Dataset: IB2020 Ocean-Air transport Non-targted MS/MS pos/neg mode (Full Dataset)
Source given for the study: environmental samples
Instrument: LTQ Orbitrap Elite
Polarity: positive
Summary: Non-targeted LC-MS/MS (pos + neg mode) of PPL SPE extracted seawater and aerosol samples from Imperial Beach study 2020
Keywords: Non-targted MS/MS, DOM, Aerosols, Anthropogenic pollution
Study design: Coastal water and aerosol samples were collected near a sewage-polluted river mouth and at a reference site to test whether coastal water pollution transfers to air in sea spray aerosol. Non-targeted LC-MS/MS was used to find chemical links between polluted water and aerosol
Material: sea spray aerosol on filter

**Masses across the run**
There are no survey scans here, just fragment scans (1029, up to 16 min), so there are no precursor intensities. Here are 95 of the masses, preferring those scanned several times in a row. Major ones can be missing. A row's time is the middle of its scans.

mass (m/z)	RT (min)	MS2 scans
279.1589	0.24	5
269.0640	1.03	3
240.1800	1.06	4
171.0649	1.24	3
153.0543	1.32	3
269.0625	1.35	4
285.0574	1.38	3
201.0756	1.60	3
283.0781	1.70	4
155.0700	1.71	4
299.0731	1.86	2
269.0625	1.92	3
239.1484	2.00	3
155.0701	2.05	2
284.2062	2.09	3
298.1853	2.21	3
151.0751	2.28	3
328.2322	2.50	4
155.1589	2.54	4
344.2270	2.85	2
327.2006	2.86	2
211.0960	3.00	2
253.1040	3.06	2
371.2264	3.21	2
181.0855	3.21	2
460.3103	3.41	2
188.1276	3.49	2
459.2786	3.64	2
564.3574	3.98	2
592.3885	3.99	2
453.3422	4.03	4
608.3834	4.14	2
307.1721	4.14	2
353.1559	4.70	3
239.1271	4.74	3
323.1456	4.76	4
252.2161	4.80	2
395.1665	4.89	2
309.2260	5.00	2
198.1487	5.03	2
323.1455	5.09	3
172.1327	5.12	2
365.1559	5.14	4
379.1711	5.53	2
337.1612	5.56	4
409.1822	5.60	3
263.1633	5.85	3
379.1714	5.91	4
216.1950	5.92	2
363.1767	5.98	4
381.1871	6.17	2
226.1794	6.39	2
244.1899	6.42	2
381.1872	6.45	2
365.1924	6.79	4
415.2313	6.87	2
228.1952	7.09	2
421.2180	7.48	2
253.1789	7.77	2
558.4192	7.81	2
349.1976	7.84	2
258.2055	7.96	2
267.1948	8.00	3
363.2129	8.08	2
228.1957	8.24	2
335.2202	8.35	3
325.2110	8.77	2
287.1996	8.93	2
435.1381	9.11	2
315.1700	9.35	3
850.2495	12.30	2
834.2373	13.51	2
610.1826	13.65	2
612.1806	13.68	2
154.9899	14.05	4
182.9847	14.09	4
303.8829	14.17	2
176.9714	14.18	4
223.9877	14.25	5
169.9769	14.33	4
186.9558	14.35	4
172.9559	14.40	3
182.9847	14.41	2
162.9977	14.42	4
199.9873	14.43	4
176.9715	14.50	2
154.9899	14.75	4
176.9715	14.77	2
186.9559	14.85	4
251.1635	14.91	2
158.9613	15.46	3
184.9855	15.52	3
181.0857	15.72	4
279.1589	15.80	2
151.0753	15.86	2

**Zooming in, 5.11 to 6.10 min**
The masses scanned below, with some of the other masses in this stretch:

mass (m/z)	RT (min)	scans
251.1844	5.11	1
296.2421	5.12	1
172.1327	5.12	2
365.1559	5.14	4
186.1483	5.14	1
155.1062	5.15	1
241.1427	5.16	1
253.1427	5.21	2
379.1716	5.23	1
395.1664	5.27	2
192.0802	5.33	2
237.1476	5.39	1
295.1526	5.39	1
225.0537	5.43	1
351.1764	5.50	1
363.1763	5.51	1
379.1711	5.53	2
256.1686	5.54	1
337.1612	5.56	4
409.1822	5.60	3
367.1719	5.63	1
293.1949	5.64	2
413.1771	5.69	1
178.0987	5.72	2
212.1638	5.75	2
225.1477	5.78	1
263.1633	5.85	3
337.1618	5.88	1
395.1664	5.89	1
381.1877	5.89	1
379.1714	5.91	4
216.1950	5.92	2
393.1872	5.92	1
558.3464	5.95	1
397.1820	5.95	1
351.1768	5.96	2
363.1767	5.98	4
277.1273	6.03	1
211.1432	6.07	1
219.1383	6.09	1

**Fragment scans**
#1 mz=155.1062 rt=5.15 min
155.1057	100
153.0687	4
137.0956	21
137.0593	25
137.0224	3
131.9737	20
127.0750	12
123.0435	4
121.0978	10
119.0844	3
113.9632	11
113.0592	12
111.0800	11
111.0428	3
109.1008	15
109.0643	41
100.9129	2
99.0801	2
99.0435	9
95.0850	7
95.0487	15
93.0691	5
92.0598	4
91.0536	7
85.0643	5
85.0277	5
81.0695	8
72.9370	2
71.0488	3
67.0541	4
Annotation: Composition C9H15O2+; not identified further. Estimated probability 0.99.
Peaks:
67.0541: C5H7+ loss of C4H8O2
71.0488: C4H7O+ loss of C5H8O
81.0695: C6H9+ loss of C3H6O2
85.0277: C4H5O2+ loss of C5H10
85.0643: C5H9O+ loss of C4H6O
91.0536: C7H7+
93.0691: C7H9+ loss of C2H6O2
95.0487: C6H7O+ loss of C3H8O
95.0850: C7H11+ loss of C2H4O2
99.0435: C5H7O2+ loss of C4H8
99.0801: C6H11O+ loss of C3H4O
109.0643: C7H9O+ loss of C2H6O
109.1008: C8H13+ loss of CH2O2
111.0428: C6H7O2+ loss of C3H8
111.0800: C7H11O+ loss of C2H4O
113.0592: C6H9O2+ loss of C3H6
119.0844: C9H11+ loss of 2 H2O
127.0750: C7H11O2+ loss of C2H4
137.0956: C9H13O+ loss of H2O
155.1057: C9H15O2+ precursor

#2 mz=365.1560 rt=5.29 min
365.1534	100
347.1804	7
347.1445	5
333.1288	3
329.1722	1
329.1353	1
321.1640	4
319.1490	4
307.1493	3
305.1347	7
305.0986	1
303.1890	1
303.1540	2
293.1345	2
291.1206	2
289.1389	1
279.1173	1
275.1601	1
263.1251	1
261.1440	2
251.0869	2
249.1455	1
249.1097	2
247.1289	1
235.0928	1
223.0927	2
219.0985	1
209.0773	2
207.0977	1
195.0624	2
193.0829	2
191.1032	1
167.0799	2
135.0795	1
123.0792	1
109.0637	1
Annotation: Losses from the precursor: H2O to 347.1445, CH4O to 333.1288, C2H4O2 to 305.1347, C6H10O4 to 219.0985. By mass alone: 135.0795 C9H11O+.

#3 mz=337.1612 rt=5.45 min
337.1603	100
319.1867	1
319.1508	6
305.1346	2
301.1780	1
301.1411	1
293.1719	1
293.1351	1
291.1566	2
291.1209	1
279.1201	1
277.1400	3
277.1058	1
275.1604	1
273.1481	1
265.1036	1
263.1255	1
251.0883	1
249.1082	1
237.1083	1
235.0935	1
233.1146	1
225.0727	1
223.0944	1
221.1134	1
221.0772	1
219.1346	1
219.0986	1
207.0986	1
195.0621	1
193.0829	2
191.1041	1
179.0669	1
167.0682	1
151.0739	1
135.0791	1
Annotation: C16H26NaO6+; most likely C16H26O6 as [M+Na]+. No structure assigned. A better scan would help confirm this. Estimated probability 0.88.
Peaks:
135.0791: C9H11O+
151.0739: C9H11O2+ loss of C7H15NaO4
167.0682: C7H12NaO3+ loss of C9H14O3
179.0669: C8H12NaO3+ loss of C8H14O3
191.1041: C10H16NaO2+ loss of C6H10O4
193.0829: C9H14NaO3+ loss of C7H12O3
195.0621: C8H12NaO4+ loss of C8H14O2
207.0986: C10H16NaO3+ loss of C6H10O3
219.0986: C11H16NaO3+ loss of C5H10O3
219.1346: C12H20NaO2+ loss of C4H6O4
221.0772: C10H14NaO4+ loss of C6H12O2
221.1134: C11H18NaO3+ loss of C5H8O3
225.0727: C9H14NaO5+ loss of C7H12O
233.1146: C12H18NaO3+ loss of C4H8O3
235.0935: C11H16NaO4+ loss of C5H10O2
237.1083: C11H18NaO4+ loss of C5H8O2
249.1082: C12H18NaO4+ loss of C4H8O2
251.0883: C11H16NaO5+ loss of C5H10O
265.1036: C12H18NaO5+ loss of C4H8O
275.1604: C15H24NaO3+ loss of CH2O3
277.1400: C14H22NaO4+ loss of C2H4O2
279.1201: C13H20NaO5+ loss of C3H6O
291.1566: C15H24NaO4+ loss of CH2O2
293.1351: C14H22NaO5+ loss of C2H4O
293.1719: C15H26NaO4+ loss of CO2
305.1346: C15H22NaO5+ loss of CH4O
319.1508: C16H24NaO5+ loss of H2O
337.1603: C16H26NaO6+ precursor

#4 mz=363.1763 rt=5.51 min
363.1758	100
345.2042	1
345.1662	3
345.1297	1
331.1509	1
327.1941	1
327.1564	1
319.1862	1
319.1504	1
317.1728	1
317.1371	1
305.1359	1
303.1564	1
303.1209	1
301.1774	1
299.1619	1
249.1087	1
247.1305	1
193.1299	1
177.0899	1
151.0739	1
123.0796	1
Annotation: C18H28NaO6+; most likely C18H28O6 as [M+Na]+. No structure assigned. Estimated probability 0.94.
Peaks:
123.0796: C8H11O+
151.0739: C9H11O2+
177.0899: C11H13O2+ loss of C7H15NaO4
247.1305: C13H20NaO3+ loss of C5H8O3
249.1087: C12H18NaO4+ loss of C6H10O2
303.1564: C16H24NaO4+ loss of C2H4O2
305.1359: C15H22NaO5+ loss of C3H6O
319.1504: C16H24NaO5+ loss of C2H4O
319.1862: C17H28NaO4+ loss of CO2
331.1509: C17H24NaO5+ loss of CH4O
345.1662: C18H26NaO5+ loss of H2O
363.1758: C18H28NaO6+ precursor

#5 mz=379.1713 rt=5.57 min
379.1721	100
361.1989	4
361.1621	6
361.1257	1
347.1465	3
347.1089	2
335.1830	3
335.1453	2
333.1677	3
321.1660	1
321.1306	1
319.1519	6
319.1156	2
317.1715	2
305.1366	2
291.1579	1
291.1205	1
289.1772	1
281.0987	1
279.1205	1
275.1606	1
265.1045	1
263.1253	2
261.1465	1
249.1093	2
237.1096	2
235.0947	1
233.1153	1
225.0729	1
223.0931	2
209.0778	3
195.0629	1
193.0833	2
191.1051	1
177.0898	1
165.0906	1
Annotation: Ion formula probably C18H28NaO7+. Estimated probability 0.59.
Peaks:
165.0906: C10H13O2+
177.0898: C11H13O2+
191.1051: C12H15O2+ loss of C6H13NaO5
193.0833: C9H14NaO3+ loss of C9H14O4
195.0629: C8H12NaO4+ loss of C10H16O3
209.0778: C9H14NaO4+ loss of C9H14O3
223.0931: C10H16NaO4+ loss of C8H12O3
225.0729: C9H14NaO5+ loss of C9H14O2
235.0947: C13H15O4+
237.1096: C11H18NaO4+ loss of C7H10O3
249.1093: C12H18NaO4+ loss of C6H10O3
263.1253: C13H20NaO4+ loss of C5H8O3
265.1045: C12H18NaO5+ loss of C6H10O2
275.1606: C15H24NaO3+ loss of C3H4O4
281.0987: C12H18NaO6+ loss of C6H10O
289.1772: C16H26NaO3+ loss of C2H2O4
291.1579: C17H23O4+
305.1366: C17H21O5+
317.1715: C17H26NaO4+ loss of CH2O3
319.1519: C18H23O5+
321.1306: C15H22NaO6+ loss of C3H6O
321.1660: C16H26NaO5+ loss of C2H2O2
335.1453: C16H24NaO6+ loss of C2H4O
379.1721: C18H28NaO7+ precursor

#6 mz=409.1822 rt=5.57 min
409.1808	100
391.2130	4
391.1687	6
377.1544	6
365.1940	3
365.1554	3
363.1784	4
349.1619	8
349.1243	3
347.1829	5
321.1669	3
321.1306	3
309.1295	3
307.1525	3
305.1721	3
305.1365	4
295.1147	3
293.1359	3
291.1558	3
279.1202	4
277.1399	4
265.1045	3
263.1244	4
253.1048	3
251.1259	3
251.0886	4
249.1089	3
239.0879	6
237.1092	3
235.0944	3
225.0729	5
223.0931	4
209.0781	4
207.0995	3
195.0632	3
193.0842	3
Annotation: Ion formula probably C19H30NaO8+. Estimated probability 0.63.
Peaks:
209.0781: C9H14NaO4+
223.0931: C10H16NaO4+ loss of C9H14O4
225.0729: C9H14NaO5+ loss of C10H16O3
237.1092: C11H18NaO4+ loss of C8H12O4
239.0879: C10H16NaO5+ loss of C9H14O3
249.1089: C12H18NaO4+ loss of C7H12O4
251.0886: C11H16NaO5+ loss of C8H14O3
251.1259: C14H19O4+ loss of C5H11NaO4
263.1244: C13H20NaO4+ loss of C6H10O4
265.1045: C12H18NaO5+ loss of C7H12O3
277.1399: C14H22NaO4+ loss of C5H8O4
279.1202: C13H20NaO5+ loss of C6H10O3
291.1558: C15H24NaO4+ loss of C4H6O4
295.1147: C13H20NaO6+ loss of C6H10O2
305.1365: C17H21O5+
305.1721: C16H26NaO4+ loss of C3H4O4
307.1525: C17H23O5+
309.1295: C14H22NaO6+ loss of C5H8O2
321.1306: C15H22NaO6+ loss of C4H8O2
321.1669: C16H26NaO5+ loss of C3H4O3
349.1243: C16H22NaO7+ loss of C3H8O
349.1619: C17H26NaO6+ loss of C2H4O2
365.1554: C17H26NaO7+ loss of C2H4O
377.1544: C18H26NaO7+ loss of CH4O
409.1808: C19H30NaO8+ precursor

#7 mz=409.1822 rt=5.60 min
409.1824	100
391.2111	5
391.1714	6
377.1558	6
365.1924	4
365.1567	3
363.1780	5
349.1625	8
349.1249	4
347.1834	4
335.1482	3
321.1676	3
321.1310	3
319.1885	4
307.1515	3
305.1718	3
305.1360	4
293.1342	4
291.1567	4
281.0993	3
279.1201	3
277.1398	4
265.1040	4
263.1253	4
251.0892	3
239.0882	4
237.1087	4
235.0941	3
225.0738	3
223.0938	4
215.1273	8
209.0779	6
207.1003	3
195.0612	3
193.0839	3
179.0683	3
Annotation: Ion formula probably C19H30NaO8+. Estimated probability 0.56.
Peaks:
195.0612: C8H12NaO4+
207.1003: C12H15O3+
209.0779: C9H14NaO4+
215.1273: C11H19O4+ loss of C8H11NaO4
223.0938: C10H16NaO4+ loss of C9H14O4
235.0941: C11H16NaO4+ loss of C8H14O4
237.1087: C11H18NaO4+ loss of C8H12O4
239.0882: C10H16NaO5+ loss of C9H14O3
263.1253: C13H20NaO4+ loss of C6H10O4
265.1040: C12H18NaO5+ loss of C7H12O3
277.1398: C14H22NaO4+ loss of C5H8O4
279.1201: C13H20NaO5+ loss of C6H10O3
281.0993: C12H18NaO6+ loss of C7H12O2
293.1342: C14H22NaO5+ loss of C5H8O3
305.1718: C16H26NaO4+ loss of C3H4O4
307.1515: C15H24NaO5+ loss of C4H6O3
321.1310: C17H21O6+
321.1676: C18H25O5+
335.1482: C18H23O6+
349.1249: C16H22NaO7+ loss of C3H8O
349.1625: C19H25O6+
365.1567: C17H26NaO7+ loss of C2H4O
365.1924: C18H30NaO6+ loss of CO2
377.1558: C18H26NaO7+ loss of CH4O
391.1714: C19H28NaO7+ loss of H2O
409.1824: C19H30NaO8+ precursor

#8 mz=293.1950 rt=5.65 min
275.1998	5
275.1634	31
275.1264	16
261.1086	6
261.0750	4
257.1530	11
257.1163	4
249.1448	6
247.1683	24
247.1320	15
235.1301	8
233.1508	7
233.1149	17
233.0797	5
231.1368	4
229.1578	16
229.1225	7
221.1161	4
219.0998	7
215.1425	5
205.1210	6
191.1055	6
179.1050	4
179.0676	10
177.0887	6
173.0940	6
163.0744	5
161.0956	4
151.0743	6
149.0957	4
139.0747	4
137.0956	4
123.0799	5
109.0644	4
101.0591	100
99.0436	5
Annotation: Composition C14H29O6+; not identified further.

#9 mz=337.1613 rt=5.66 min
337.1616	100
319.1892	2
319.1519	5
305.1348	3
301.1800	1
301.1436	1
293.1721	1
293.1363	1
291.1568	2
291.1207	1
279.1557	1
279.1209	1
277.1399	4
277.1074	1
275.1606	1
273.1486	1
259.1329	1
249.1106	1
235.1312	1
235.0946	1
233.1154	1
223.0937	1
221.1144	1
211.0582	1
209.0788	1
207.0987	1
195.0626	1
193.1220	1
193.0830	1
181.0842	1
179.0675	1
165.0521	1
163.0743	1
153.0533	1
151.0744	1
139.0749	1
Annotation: Ion formula probably C16H26NaO6+. A better scan would help confirm this. Estimated probability 0.84.
Peaks:
139.0749: C8H11O2+ loss of C8H15NaO4
151.0744: C9H11O2+ loss of C7H15NaO4
153.0533: C8H9O3+ loss of C8H17NaO3
163.0743: C10H11O2+
165.0521: C7H10NaO3+ loss of C9H16O3
179.0675: C8H12NaO3+ loss of C8H14O3
193.0830: C9H14NaO3+ loss of C7H12O3
193.1220: C12H17O2+ loss of C4H9NaO4
195.0626: C8H12NaO4+ loss of C8H14O2
207.0987: C10H16NaO3+ loss of C6H10O3
221.1144: C11H18NaO3+ loss of C5H8O3
223.0937: C10H16NaO4+ loss of C6H10O2
233.1154: C14H17O3+
235.1312: C14H19O3+
249.1106: C14H17O4+
275.1606: C15H24NaO3+ loss of CH2O3
277.1399: C14H22NaO4+ loss of C2H4O2
279.1557: C14H24NaO4+ loss of C2H2O2
293.1721: C15H26NaO4+ loss of CO2
305.1348: C15H22NaO5+ loss of CH4O
337.1616: C16H26NaO6+ precursor

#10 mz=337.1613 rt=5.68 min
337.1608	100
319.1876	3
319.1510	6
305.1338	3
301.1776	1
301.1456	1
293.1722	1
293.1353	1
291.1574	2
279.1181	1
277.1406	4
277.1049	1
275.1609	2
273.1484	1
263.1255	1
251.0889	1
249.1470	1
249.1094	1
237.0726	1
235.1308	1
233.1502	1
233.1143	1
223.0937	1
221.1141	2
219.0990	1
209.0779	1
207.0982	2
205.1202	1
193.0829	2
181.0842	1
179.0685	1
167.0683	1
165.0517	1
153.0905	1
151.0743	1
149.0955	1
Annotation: Ion formula probably C16H26NaO6+. A better scan would help confirm this. Estimated probability 0.83.
Peaks:
149.0955: C10H13O+ loss of C6H13NaO5
151.0743: C9H11O2+ loss of C7H15NaO4
153.0905: C9H13O2+ loss of C7H13NaO4
165.0517: C7H10NaO3+ loss of C9H16O3
193.0829: C9H14NaO3+ loss of C7H12O3
207.0982: C10H16NaO3+ loss of C6H10O3
209.0779: C9H14NaO4+ loss of C7H12O2
219.0990: C11H16NaO3+ loss of C5H10O3
221.1141: C11H18NaO3+ loss of C5H8O3
223.0937: C10H16NaO4+ loss of C6H10O2
233.1143: C12H18NaO3+ loss of C4H8O3
233.1502: C13H22NaO2+ loss of C3H4O4
237.0726: C10H14NaO5+ loss of C6H12O
249.1094: C12H18NaO4+ loss of C4H8O2
249.1470: C15H21O3+
251.0889: C11H16NaO5+ loss of C5H10O
275.1609: C15H24NaO3+ loss of CH2O3
277.1406: C14H22NaO4+ loss of C2H4O2
293.1353: C14H22NaO5+ loss of C2H4O
293.1722: C15H26NaO4+ loss of CO2
305.1338: C15H22NaO5+ loss of CH4O
319.1510: C16H24NaO5+ loss of H2O
337.1608: C16H26NaO6+ precursor

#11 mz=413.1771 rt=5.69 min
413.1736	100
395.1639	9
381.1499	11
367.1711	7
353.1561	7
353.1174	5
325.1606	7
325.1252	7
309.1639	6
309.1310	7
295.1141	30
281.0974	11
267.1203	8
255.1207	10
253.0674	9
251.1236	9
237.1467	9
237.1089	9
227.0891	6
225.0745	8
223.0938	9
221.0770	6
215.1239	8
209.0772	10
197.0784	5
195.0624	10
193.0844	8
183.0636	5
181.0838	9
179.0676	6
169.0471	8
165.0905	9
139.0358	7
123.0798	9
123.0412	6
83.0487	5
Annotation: Losses from the precursor: CH4O to 381.1499, CH2O2 to 367.1711, C6H10O4 to 267.1203, C6H10O5 to 251.1236. By mass alone: 165.0905 C10H13O2+, 123.0798 C8H11O+, 83.0487 C5H7O+.

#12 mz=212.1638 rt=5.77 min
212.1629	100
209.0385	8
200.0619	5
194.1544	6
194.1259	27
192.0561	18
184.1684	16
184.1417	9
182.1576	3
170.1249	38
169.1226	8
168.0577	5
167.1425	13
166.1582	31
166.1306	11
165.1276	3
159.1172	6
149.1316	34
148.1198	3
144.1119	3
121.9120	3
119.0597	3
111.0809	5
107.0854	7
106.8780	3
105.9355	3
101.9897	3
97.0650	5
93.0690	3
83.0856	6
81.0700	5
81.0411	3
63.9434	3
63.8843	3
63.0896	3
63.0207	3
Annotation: Composition C12H22NO2+; not identified further. Estimated probability 0.97.
Peaks:
81.0700: C6H9+ loss of C6H13NO2
83.0856: C6H11+ loss of C6H11NO2
93.0690: C7H9+ loss of C5H13NO2
97.0650: C6H9O+ loss of C6H13NO
107.0854: C8H11+ loss of C4H11NO2
111.0809: C7H11O+ loss of C5H11NO
149.1316: C11H17+ loss of CH5NO2
159.1172: C12H15+ loss of 2 H2O + NH3
165.1276: C11H17O+ loss of CH5NO
166.1582: C11H20N+ loss of CH2O2
167.1425: C11H19O+ loss of CH3NO
169.1226: C10H17O2+ loss of C2H5N
184.1684: C11H22NO+ loss of CO
212.1629: C12H22NO2+ precursor

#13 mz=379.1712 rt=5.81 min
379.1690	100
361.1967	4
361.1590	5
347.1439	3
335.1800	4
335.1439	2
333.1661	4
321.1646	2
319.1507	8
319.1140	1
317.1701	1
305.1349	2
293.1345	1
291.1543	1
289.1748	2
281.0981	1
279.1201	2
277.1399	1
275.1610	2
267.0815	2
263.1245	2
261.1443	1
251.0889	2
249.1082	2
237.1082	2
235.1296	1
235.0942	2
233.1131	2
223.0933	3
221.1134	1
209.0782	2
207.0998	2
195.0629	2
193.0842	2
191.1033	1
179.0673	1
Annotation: Losses from the precursor: CH4O to 347.1439, CH2O2 to 333.1661, C2H4O2 to 319.1507, C6H10O4 to 233.1131.

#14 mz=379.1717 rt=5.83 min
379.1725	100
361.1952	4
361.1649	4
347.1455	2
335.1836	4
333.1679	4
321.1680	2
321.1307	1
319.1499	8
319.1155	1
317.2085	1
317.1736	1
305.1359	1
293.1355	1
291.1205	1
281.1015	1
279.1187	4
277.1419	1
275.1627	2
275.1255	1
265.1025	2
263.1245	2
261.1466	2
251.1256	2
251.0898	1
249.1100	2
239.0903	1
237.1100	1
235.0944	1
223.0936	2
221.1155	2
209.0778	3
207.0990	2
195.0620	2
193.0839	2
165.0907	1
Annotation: Ion formula probably C18H28NaO7+. Estimated probability 0.59.
Peaks:
165.0907: C10H13O2+
195.0620: C8H12NaO4+ loss of C10H16O3
207.0990: C10H16NaO3+ loss of C8H12O4
209.0778: C9H14NaO4+ loss of C9H14O3
221.1155: C13H17O3+ loss of C5H11NaO4
223.0936: C10H16NaO4+ loss of C8H12O3
239.0903: C12H15O5+ loss of C6H13NaO2
251.0898: C13H15O5+
261.1466: C16H21O3+
263.1245: C13H20NaO4+ loss of C5H8O3
275.1627: C17H23O3+
277.1419: C16H21O4+
279.1187: C13H20NaO5+ loss of C5H8O2
281.1015: C14H17O6+
293.1355: C14H22NaO5+ loss of C4H6O2
319.1499: C16H24NaO5+ loss of C2H4O2
321.1307: C15H22NaO6+ loss of C3H6O
321.1680: C18H25O5+
347.1455: C17H24NaO6+ loss of CH4O
379.1725: C18H28NaO7+ precursor

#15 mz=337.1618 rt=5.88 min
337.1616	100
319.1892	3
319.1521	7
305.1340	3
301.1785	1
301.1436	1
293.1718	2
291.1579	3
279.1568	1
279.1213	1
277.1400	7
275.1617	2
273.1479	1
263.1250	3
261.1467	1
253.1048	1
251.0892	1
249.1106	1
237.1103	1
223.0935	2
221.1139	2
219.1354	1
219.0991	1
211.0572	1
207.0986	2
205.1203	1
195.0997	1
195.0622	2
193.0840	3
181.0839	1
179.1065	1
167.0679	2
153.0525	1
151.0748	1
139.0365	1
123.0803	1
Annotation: Ion formula probably C16H26NaO6+. A better scan would help confirm this. Estimated probability 0.80.
Peaks:
123.0803: C8H11O+
139.0365: C5H8NaO3+ loss of C11H18O3
151.0748: C9H11O2+ loss of C7H15NaO4
153.0525: C6H10NaO3+ loss of C10H16O3
167.0679: C7H12NaO3+ loss of C9H14O3
179.1065: C11H15O2+ loss of C5H11NaO4
195.0622: C8H12NaO4+ loss of C8H14O2
207.0986: C10H16NaO3+ loss of C6H10O3
211.0572: C8H12NaO5+ loss of C8H14O
219.0991: C11H16NaO3+ loss of C5H10O3
219.1354: C12H20NaO2+ loss of C4H6O4
221.1139: C11H18NaO3+ loss of C5H8O3
223.0935: C10H16NaO4+ loss of C6H10O2
237.1103: C13H17O4+
249.1106: C14H17O4+
261.1467: C16H21O3+
263.1250: C13H20NaO4+ loss of C3H6O2
275.1617: C15H24NaO3+ loss of CH2O3
277.1400: C14H22NaO4+ loss of C2H4O2
293.1718: C15H26NaO4+ loss of CO2
305.1340: C15H22NaO5+ loss of CH4O
337.1616: C16H26NaO6+ precursor

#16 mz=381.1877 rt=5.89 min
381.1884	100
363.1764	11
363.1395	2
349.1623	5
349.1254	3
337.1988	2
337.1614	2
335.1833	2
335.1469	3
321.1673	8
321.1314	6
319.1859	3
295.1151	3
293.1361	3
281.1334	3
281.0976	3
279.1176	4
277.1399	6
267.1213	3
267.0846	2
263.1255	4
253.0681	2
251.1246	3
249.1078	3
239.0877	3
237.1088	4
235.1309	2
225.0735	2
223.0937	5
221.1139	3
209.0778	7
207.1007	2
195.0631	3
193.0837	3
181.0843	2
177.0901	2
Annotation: Ion formula probably C18H30NaO7+. Estimated probability 0.59.
Peaks:
177.0901: C11H13O2+
181.0843: C10H13O3+
193.0837: C9H14NaO3+ loss of C9H16O4
207.1007: C12H15O3+
209.0778: C9H14NaO4+ loss of C9H16O3
221.1139: C11H18NaO3+ loss of C7H12O4
223.0937: C10H16NaO4+ loss of C8H14O3
225.0735: C9H14NaO5+ loss of C9H16O2
237.1088: C11H18NaO4+ loss of C7H12O3
239.0877: C10H16NaO5+ loss of C8H14O2
251.1246: C12H20NaO4+ loss of C6H10O3
253.0681: C10H14NaO6+ loss of C8H16O
267.1213: C14H19O5+
277.1399: C14H22NaO4+ loss of C4H8O3
281.0976: C12H18NaO6+ loss of C6H12O
319.1859: C17H28NaO4+ loss of CH2O3
337.1614: C16H26NaO6+ loss of C2H4O
363.1764: C18H28NaO6+ loss of H2O
381.1884: C18H30NaO7+ precursor

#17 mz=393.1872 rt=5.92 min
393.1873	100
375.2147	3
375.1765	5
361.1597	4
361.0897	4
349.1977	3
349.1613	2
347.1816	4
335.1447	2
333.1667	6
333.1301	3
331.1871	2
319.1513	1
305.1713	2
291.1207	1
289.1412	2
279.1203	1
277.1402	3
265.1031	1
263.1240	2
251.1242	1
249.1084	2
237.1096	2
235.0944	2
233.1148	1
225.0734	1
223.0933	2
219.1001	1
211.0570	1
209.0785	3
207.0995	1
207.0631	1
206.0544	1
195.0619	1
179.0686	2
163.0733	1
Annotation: Ion formula probably C19H30NaO7+. Estimated probability 0.56.
Peaks:
163.0733: C8H12NaO2+
179.0686: C10H11O3+
195.0619: C8H12NaO4+ loss of C11H18O3
206.0544: C9H11NaO4+•
209.0785: C9H14NaO4+ loss of C10H16O3
211.0570: C8H12NaO5+ loss of C11H18O2
219.1001: C13H15O3+
223.0933: C10H16NaO4+ loss of C9H14O3
225.0734: C9H14NaO5+ loss of C10H16O2
233.1148: C12H18NaO3+ loss of C7H12O4
237.1096: C11H18NaO4+ loss of C8H12O3
249.1084: C12H18NaO4+ loss of C7H12O3
251.1242: C12H20NaO4+ loss of C7H10O3
263.1240: C13H20NaO4+ loss of C6H10O3
265.1031: C12H18NaO5+ loss of C7H12O2
277.1402: C14H22NaO4+ loss of C5H8O3
291.1207: C16H19O5+
305.1713: C16H26NaO4+ loss of C3H4O3
319.1513: C16H24NaO5+ loss of C3H6O2
331.1871: C18H28NaO4+ loss of CH2O3
333.1301: C16H22NaO6+ loss of C3H8O
333.1667: C17H26NaO5+ loss of C2H4O2
335.1447: C16H24NaO6+ loss of C3H6O
347.1816: C18H28NaO5+ loss of CH2O2
349.1613: C17H26NaO6+ loss of C2H4O
349.1977: C18H30NaO5+ loss of CO2
361.1597: C18H26NaO6+ loss of CH4O
375.1765: C19H28NaO6+ loss of H2O
393.1873: C19H30NaO7+ precursor

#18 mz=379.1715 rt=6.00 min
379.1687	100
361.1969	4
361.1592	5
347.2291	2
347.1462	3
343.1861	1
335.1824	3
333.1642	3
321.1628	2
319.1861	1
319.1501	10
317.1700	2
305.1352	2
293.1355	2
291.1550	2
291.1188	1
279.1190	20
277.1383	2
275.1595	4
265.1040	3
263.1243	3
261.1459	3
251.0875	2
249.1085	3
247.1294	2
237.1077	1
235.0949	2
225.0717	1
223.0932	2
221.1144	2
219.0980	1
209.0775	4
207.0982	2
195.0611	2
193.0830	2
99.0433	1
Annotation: Losses from the precursor: CH4O to 347.1462, CO2 to 335.1824, C2H4O2 to 319.1501. Tentative formulas, best first: C18H28NaO7+, score 0.77. The first would be C18H28O7 as [M+Na]+. Under C18H28NaO7+: assigned product ions: 347.1462 C17H24NaO6+, 335.1824 C17H28NaO5+, 319.1501 C16H24NaO5+, 305.1352 C15H22NaO5+, 293.1355 C14H22NaO5+, 291.1550 C15H24NaO4+, 291.1188 C14H20NaO5+, 279.1190 C13H20NaO5+, 265.1040 C12H18NaO5+, 263.1243 C13H20NaO4+, 261.1459 C14H22NaO3+, 251.0875 C11H16NaO5+, 249.1085 C12H18NaO4+, 247.1294 C13H20NaO3+, 235.0949 C13H15O4+, 225.0717 C9H14NaO5+, 223.0932 C10H16NaO4+, 221.1144 C11H18NaO3+, 219.0980 C11H16NaO3+, 209.0775 C9H14NaO4+, 207.0982 C10H16NaO3+, 195.0611 C8H12NaO4+, 193.0830 C9H14NaO3+, 99.0433 C5H7O2+.

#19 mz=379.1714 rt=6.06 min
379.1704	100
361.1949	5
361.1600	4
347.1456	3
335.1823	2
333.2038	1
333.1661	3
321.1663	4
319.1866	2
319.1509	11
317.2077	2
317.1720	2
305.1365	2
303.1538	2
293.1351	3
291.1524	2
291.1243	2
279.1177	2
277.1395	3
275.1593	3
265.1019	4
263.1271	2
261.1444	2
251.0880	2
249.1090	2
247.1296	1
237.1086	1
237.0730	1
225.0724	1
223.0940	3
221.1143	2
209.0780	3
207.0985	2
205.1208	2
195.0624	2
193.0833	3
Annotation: Ion formula probably C18H28NaO7+. Estimated probability 0.88.
Peaks:
193.0833: C9H14NaO3+ loss of C9H14O4
195.0624: C8H12NaO4+ loss of C10H16O3
205.1208: C13H17O2+ loss of C5H11NaO5
207.0985: C10H16NaO3+ loss of C8H12O4
209.0780: C9H14NaO4+ loss of C9H14O3
221.1143: C11H18NaO3+ loss of C7H10O4
223.0940: C10H16NaO4+ loss of C8H12O3
225.0724: C9H14NaO5+ loss of C9H14O2
237.0730: C10H14NaO5+ loss of C8H14O2
237.1086: C11H18NaO4+ loss of C7H10O3
247.1296: C13H20NaO3+ loss of C5H8O4
249.1090: C12H18NaO4+ loss of C6H10O3
251.0880: C11H16NaO5+ loss of C7H12O2
261.1444: C14H22NaO3+ loss of C4H6O4
263.1271: C15H19O4+
277.1395: C14H22NaO4+ loss of C4H6O3
293.1351: C14H22NaO5+ loss of C4H6O2
305.1365: C17H21O5+
317.1720: C17H26NaO4+ loss of CH2O3
319.1509: C16H24NaO5+ loss of C2H4O2
321.1663: C16H26NaO5+ loss of C2H2O2
333.1661: C17H26NaO5+ loss of CH2O2
335.1823: C17H28NaO5+ loss of CO2
347.1456: C17H24NaO6+ loss of CH4O
361.1600: C18H26NaO6+ loss of H2O
379.1704: C18H28NaO7+ precursor

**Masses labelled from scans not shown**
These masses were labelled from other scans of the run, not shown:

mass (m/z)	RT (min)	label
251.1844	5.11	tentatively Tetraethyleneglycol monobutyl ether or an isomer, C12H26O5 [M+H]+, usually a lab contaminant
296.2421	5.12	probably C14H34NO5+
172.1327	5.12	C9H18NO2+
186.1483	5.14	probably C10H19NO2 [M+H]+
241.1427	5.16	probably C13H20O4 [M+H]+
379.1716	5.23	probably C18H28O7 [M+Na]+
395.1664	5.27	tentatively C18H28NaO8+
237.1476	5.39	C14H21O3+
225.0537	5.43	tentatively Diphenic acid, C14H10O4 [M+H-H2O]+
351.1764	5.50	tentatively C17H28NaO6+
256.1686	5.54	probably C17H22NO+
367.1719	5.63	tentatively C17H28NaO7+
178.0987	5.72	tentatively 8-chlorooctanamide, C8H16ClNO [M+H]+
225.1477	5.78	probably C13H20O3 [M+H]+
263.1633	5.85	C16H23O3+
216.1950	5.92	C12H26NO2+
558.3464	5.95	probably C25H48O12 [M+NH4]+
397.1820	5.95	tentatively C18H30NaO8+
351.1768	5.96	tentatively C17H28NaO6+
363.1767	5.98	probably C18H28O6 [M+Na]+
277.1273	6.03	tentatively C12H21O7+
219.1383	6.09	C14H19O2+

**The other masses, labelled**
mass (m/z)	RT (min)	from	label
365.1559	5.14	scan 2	unknown
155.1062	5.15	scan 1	C9H15O2+
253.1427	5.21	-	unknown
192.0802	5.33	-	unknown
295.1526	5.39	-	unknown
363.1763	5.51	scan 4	probably C18H28O6 [M+Na]+
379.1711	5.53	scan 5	tentatively C18H28NaO7+
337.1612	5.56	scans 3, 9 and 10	probably C16H26O6 [M+Na]+
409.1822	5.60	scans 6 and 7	tentatively C19H30NaO8+
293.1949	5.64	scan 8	probably C14H29O6+
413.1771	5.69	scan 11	unknown
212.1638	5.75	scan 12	C12H22NO2+
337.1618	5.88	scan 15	tentatively C16H26NaO6+
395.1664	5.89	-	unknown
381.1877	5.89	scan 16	tentatively C18H30NaO7+
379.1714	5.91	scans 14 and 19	tentatively C18H28NaO7+
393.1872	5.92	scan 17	tentatively C19H30NaO7+
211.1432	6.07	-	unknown